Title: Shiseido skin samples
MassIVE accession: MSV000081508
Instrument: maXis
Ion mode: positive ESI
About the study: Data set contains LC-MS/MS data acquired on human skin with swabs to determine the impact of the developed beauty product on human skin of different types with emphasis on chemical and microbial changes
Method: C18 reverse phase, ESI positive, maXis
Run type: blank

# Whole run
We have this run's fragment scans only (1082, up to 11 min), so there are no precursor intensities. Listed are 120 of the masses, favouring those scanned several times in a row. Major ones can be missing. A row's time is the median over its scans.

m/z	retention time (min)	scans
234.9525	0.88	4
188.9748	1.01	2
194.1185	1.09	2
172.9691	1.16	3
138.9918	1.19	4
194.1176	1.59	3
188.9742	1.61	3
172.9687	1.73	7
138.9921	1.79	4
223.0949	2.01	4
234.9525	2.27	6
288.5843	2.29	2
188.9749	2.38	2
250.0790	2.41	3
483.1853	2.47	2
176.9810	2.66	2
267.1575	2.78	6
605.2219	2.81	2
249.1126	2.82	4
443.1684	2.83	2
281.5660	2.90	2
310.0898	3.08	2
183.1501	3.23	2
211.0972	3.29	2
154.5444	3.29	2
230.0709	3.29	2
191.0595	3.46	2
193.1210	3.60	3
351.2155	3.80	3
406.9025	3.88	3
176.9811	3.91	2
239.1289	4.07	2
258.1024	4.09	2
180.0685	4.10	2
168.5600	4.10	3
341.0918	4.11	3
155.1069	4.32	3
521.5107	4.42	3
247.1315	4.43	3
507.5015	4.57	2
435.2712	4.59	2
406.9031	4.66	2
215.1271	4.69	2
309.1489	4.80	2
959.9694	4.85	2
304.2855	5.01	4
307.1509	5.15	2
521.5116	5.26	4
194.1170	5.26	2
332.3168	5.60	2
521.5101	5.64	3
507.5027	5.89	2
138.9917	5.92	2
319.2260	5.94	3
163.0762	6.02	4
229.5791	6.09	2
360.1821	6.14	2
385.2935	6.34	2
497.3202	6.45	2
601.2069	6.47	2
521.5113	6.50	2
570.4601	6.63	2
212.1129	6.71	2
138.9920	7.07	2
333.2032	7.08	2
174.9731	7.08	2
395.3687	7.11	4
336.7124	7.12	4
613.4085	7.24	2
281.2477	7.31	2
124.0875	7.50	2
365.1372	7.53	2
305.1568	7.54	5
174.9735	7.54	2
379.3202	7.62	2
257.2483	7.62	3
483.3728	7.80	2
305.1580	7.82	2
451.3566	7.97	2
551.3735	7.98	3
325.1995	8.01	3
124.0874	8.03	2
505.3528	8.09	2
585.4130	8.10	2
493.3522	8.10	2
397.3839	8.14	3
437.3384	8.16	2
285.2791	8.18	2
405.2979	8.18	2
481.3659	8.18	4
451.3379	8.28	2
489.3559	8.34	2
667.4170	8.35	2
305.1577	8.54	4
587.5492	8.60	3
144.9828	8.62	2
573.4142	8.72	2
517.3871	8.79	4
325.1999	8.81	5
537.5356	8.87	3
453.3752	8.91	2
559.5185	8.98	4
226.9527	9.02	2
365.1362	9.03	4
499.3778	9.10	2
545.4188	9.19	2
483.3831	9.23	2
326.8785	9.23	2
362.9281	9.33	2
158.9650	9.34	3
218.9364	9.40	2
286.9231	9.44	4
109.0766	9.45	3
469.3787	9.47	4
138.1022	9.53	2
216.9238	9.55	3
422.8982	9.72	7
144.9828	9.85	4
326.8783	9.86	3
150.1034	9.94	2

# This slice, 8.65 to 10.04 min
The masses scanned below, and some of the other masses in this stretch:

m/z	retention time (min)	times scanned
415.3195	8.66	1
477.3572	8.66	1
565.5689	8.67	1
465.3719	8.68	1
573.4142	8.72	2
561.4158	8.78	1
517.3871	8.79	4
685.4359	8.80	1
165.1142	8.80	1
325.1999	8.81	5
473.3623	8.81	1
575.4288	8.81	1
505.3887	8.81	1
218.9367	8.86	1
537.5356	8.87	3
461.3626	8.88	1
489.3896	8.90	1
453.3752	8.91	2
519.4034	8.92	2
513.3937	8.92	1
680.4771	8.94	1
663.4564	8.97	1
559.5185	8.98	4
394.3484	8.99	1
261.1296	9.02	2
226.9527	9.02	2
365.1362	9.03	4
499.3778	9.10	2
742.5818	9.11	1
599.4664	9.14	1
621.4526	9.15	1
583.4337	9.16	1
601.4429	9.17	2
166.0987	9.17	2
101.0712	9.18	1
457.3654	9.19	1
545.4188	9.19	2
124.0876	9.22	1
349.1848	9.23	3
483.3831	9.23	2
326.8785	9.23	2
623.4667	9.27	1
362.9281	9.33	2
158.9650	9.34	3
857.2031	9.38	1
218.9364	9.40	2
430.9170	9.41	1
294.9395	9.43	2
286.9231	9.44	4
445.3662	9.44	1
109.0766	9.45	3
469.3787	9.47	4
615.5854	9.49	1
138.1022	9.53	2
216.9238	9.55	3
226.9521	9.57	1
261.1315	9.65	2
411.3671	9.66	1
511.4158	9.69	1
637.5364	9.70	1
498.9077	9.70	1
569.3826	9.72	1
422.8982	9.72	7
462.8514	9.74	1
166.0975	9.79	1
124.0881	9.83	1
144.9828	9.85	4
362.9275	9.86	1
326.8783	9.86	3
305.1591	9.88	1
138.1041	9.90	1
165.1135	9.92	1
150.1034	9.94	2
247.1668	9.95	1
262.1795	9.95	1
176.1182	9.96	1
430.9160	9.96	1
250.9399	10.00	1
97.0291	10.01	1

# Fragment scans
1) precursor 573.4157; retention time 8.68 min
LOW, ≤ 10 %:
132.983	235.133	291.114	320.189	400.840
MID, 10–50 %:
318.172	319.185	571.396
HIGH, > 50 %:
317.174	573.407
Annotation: Likely formula C33H58O6 ([M+Na]+, ion C33H58NaO6+). A better scan would help confirm this.
Peak formulas, by exact mass: m/z 573.407 C33H58NaO6+ precursor; m/z 319.185 C17H28NaO4+; m/z 317.174 C17H26NaO4+

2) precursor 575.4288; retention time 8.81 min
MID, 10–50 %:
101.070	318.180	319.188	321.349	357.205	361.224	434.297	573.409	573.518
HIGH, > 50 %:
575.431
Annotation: Formula: undetermined. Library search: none.

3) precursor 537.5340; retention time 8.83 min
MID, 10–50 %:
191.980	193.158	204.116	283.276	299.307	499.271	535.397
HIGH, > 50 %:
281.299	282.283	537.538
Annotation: Ion formula C34H69N2O2+; adduct and structure open. A better scan would help confirm this. Much of the strong signal is not assigned to this ion.

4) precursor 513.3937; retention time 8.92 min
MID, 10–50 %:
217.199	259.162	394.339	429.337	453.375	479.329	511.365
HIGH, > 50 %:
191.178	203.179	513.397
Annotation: Best ion formula, uncertain: C33H53O4+.
Peak formulas, by exact mass: m/z 513.397 C33H53O4+ precursor; m/z 453.375 C31H49O2+ (C2H4O2 lost); m/z 429.337 C28H45O3+ (C5H8O lost); m/z 203.179 C15H23+; m/z 191.178 C14H23+

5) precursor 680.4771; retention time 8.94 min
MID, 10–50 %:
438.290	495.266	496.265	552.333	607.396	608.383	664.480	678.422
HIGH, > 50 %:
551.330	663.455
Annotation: Best ion formula, uncertain: C42H67NO4P+.
Peak formulas, by exact mass: m/z 663.455 C42H64O4P+ (NH3 lost); m/z 608.383 C37H55NO4P+ (C5H12 lost); m/z 607.396 C38H56O4P+ (C4H11N lost); m/z 551.330 C34H48O4P+; m/z 496.265 C29H39NO4P+; m/z 495.266 C30H40O4P+

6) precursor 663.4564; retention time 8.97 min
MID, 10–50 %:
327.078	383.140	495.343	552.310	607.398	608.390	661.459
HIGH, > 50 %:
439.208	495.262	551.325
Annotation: Likely formula C42H63O4P ([M+H]+, ion C42H64O4P+). Class: Organic phosphoric acids and derivatives.
Peak formulas, by exact mass: m/z 607.398 C38H56O4P+ (C4H8 lost); m/z 551.325 C34H48O4P+; m/z 495.262 C30H40O4P+; m/z 439.208 C26H32O4P+; m/z 383.140 C22H24O4P+
Possible structures for C42H63O4P [M+H]+ (probability): Tris(2,4-di-tert-butylphenyl)phosphate, CC(C)(C)c1ccc(OP(=O)(Oc2ccc(C(C)(C)C)cc2C(C)(C)C)Oc2ccc(C(C)(C)C)cc2C(C)(C)C)c(C(C)(C)C)c1: 0.21; tris(2,5-ditert-butylphenyl) phosphate, CC(C)(C)c1ccc(C(C)(C)C)c(OP(=O)(Oc2cc(C(C)(C)C)ccc2C(C)(C)C)Oc2cc(C(C)(C)C)ccc2C(C)(C)C)c1: 0.03; tris(2,6-ditert-butylphenyl) phosphate, CC(C)(C)c1cccc(C(C)(C)C)c1OP(=O)(Oc1c(C(C)(C)C)cccc1C(C)(C)C)Oc1c(C(C)(C)C)cccc1C(C)(C)C: 0.03; something else: 0.73

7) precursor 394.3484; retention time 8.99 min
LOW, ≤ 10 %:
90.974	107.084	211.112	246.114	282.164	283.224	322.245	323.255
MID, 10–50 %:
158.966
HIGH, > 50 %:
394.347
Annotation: Best ion formula, uncertain: C28H44N+. A better scan would help confirm this.

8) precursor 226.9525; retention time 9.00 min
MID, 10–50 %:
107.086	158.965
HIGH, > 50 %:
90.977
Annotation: Likely salt cluster ion. A better scan would help confirm this.

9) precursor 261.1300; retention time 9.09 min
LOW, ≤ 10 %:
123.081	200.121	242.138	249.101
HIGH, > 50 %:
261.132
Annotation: Ion formula C10H22NaO6+; adduct and structure open. Another ion of the same compound would help confirm this.

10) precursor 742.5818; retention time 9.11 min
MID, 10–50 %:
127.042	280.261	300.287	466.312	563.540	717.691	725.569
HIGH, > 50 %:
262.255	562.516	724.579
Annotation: Likely formula C42H79NO9 ([M+H]+, ion C42H80NO9+). Class: Sphingolipids.
Peak formulas, by exact mass: m/z 724.579 C42H78NO8+ (H2O lost); m/z 563.540 C37H71O3+; m/z 562.516 C36H68NO3+; m/z 300.287 C18H38NO2+; m/z 280.261 C18H34NO+; m/z 262.255 C18H32N+

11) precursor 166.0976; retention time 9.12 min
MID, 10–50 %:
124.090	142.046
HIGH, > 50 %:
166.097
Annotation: Best ion formula, uncertain: C8H12N3O+. A better scan would help confirm this.

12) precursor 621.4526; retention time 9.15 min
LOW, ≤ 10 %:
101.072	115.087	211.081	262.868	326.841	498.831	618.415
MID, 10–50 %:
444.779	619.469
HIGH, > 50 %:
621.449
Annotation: Formula: undetermined. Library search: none.

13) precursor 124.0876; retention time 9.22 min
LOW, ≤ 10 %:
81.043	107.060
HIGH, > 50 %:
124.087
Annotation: Likely formula C6H9N3 ([M+H]+, ion C6H10N3+). A better scan would help confirm this.
Peak formulas, by exact mass: m/z 124.087 C6H10N3+ precursor; m/z 107.060 C6H7N2+ (NH3 lost)
Possible structures for C6H9N3 [M+H]+ (probability): 2-amino-4,6-dimethylpyrimidine, Cc1cc(C)nc(N)n1: 0.37; 2,5-dimethylpyrimidin-4-amine, Cc1ncc(C)c(N)n1: 0.04; something else: 0.59

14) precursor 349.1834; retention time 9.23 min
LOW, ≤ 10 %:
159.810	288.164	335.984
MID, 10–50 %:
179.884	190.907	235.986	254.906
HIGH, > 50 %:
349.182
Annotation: Best ion formula, uncertain: C18H23F2N4O+. A better scan would help confirm this.

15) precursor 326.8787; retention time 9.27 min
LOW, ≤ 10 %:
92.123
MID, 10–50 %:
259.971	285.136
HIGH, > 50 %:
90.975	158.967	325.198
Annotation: Reads as salt cluster ion (C2H6O6Cl2Na4K+).

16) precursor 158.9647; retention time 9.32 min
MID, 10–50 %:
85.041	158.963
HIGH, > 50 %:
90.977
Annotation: Likely salt cluster ion. A better scan would help confirm this.

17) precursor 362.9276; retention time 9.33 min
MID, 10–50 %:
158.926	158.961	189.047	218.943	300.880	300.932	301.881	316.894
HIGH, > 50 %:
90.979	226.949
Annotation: Likely salt cluster ion. A better scan would help confirm this.

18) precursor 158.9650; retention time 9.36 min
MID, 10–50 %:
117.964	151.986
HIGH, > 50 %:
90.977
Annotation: Likely salt cluster ion. A better scan would help confirm this.

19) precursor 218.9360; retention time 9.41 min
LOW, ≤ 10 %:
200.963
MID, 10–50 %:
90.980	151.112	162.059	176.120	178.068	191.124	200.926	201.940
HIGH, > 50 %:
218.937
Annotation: Likely inorganic or metal-containing ion. A better scan would help confirm this.

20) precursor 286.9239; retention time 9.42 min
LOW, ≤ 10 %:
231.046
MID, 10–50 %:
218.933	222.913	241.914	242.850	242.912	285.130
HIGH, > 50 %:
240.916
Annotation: Likely inorganic or metal-containing ion. A better scan would help confirm this.

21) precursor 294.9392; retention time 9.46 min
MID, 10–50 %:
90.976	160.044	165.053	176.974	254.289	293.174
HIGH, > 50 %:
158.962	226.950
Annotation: Likely salt cluster ion.

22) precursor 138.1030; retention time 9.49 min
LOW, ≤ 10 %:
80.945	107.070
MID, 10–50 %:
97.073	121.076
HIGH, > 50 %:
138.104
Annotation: Ion formula C7H12N3+; adduct and structure open.

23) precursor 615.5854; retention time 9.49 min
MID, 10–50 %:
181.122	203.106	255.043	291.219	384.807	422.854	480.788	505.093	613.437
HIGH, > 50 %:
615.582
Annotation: Best ion formula, uncertain: C38H76N2NaO2+. Another ion of the same compound would help confirm this. Much of the strong signal is not assigned to this ion.

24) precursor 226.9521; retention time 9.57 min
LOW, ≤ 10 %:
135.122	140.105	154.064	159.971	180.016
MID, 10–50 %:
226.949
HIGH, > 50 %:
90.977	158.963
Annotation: Likely salt cluster ion.

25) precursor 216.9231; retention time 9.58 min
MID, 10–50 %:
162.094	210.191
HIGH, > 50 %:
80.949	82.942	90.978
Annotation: Reads as salt cluster ion (C2O2ClF3Na3+). A better scan would help confirm this.

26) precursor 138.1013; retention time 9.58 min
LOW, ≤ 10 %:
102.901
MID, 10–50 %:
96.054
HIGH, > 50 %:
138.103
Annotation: Likely formula C7H11N3 ([M+H]+, ion C7H12N3+). A better scan would help confirm this.
Peak formulas, by exact mass: m/z 138.103 C7H12N3+ precursor; m/z 96.054 C4H6N3+ (C3H6 lost)
Possible structures for C7H11N3 [M+H]+ (probability): 1-(3,5-dimethylpyrazol-1-yl)ethenamine, C=C(N)n1nc(C)cc1C: 0.08; 3-amino-3-ethylpentanedinitrile, CCC(N)(CC#N)CC#N: 0.03; something else: 0.89

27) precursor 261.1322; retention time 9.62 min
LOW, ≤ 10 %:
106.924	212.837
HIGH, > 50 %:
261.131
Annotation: Ion formula C10H22NaO6+; adduct and structure open. Another ion of the same compound would help confirm this.

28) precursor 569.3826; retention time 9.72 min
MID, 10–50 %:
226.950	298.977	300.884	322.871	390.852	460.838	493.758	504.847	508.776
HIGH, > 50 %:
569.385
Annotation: Ion formula C33H54NaO6+; adduct and structure open. Another ion of the same compound would help confirm this. Much of the strong signal is not assigned to this ion.

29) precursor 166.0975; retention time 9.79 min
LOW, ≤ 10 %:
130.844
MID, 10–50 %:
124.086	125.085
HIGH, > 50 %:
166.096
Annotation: Likely formula C8H11N3O ([M+H]+, ion C8H12N3O+). A better scan would help confirm this.
Peak formulas, by exact mass: m/z 166.096 C8H12N3O+ precursor; m/z 124.086 C6H10N3+ (C2H2O lost)
Possible structures for C8H11N3O [M+H]+ (probability): N-(4,6-dimethylpyrimidin-2-yl)acetamide, CC(=O)Nc1nc(C)cc(C)n1: 0.31; N-(2,4-diaminophenyl)acetamide, CC(=O)Nc1ccc(N)cc1N: 0.04; something else: 0.65

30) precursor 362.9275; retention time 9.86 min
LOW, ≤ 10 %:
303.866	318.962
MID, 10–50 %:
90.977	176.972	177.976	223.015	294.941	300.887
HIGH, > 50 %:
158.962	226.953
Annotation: Likely salt cluster ion.

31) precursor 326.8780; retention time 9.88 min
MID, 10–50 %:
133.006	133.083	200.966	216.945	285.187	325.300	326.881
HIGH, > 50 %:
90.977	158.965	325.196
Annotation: Reads as salt cluster ion (C2H4O4Cl2F3Na3K+). A better scan would help confirm this.

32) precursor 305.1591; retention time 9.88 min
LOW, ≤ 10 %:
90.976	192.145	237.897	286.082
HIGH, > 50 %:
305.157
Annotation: Best ion formula, uncertain: C12H26NaO7+. Another ion of the same compound would help confirm this.

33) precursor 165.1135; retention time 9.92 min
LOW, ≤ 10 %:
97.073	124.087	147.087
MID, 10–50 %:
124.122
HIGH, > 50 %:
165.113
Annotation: Ion formula C8H13N4+; adduct and structure open. A better scan would help confirm this.

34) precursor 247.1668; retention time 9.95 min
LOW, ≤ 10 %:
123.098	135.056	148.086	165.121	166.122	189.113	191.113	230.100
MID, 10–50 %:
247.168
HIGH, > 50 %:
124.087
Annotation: Best ion formula, uncertain: C12H19N6+. A better scan would help confirm this.
Peak formulas, by exact mass: m/z 247.168 C12H19N6+ precursor; m/z 189.113 C10H13N4+ (C2H6N2 lost); m/z 124.087 C6H10N3+

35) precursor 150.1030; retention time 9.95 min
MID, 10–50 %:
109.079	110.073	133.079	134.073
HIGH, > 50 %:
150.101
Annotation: Ion formula C8H12N3+; adduct and structure open. A better scan would help confirm this.

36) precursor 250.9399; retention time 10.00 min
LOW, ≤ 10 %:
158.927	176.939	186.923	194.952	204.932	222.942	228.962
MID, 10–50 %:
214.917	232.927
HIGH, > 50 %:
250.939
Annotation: Likely inorganic or metal-containing ion.

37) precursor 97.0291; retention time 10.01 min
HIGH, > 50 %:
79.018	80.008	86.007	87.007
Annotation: Best ion formula, uncertain: C5H5O2+.

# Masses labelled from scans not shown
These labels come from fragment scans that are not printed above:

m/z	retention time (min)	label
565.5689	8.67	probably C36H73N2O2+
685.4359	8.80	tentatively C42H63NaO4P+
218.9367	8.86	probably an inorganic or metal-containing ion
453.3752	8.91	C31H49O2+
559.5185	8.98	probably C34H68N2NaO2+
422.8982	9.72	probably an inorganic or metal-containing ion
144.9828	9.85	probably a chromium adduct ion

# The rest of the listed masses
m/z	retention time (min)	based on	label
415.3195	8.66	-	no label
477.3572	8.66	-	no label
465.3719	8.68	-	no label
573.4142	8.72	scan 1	probably C33H58O6 [M+Na]+
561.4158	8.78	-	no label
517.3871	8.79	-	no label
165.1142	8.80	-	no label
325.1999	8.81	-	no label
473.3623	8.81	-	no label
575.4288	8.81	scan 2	no label
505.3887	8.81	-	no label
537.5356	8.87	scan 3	probably C34H69N2O2+ (the spectrum may be mixed)
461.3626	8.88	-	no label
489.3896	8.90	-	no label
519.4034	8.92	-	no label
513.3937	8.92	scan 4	tentatively C33H53O4+
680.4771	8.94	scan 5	tentatively C42H67NO4P+
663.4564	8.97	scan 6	probably C42H63O4P [M+H]+
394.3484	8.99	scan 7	tentatively C28H44N+
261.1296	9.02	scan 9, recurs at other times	probably C10H22NaO6+ (perhaps background, or a peak's tail)
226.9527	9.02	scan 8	probably a salt cluster ion
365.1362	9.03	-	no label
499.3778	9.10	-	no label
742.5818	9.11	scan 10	probably C42H79NO9 [M+H]+
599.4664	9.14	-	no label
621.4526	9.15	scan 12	no label
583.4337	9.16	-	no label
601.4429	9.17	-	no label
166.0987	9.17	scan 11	tentatively C8H12N3O+
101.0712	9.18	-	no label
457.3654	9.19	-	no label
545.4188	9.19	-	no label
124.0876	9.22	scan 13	probably C6H9N3 [M+H]+
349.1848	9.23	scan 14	tentatively C18H23F2N4O+
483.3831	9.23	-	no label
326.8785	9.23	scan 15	probably a salt cluster ion
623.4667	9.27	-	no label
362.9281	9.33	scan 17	probably a salt cluster ion
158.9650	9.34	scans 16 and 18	probably a salt cluster ion
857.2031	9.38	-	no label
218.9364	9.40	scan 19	probably an inorganic or metal-containing ion
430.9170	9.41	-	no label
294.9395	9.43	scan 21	probably a salt cluster ion
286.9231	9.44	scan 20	probably an inorganic or metal-containing ion
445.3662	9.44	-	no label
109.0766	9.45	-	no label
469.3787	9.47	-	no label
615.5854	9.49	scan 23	tentatively C38H76N2NaO2+ (the spectrum may be mixed)
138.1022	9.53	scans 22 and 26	probably C7H11N3 [M+H]+
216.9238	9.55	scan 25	probably a salt cluster ion
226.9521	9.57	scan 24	probably a salt cluster ion
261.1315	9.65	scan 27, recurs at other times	probably C10H22NaO6+ (perhaps background, or a peak's tail)
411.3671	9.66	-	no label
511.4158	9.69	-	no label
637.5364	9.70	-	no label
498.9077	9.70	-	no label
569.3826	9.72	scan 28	probably C33H54NaO6+ (the spectrum may be mixed)
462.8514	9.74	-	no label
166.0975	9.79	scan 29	probably C8H11N3O [M+H]+
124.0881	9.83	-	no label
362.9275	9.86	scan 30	probably a salt cluster ion
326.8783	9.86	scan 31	probably a salt cluster ion
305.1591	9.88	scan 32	tentatively C12H26NaO7+
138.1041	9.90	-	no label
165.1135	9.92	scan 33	probably C8H13N4+
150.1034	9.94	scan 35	probably C8H12N3+
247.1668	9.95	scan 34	tentatively C12H19N6+
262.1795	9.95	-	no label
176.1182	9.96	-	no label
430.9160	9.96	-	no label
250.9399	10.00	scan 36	probably an inorganic or metal-containing ion
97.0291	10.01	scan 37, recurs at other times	tentatively C5H5O2+ (perhaps background, or a peak's tail)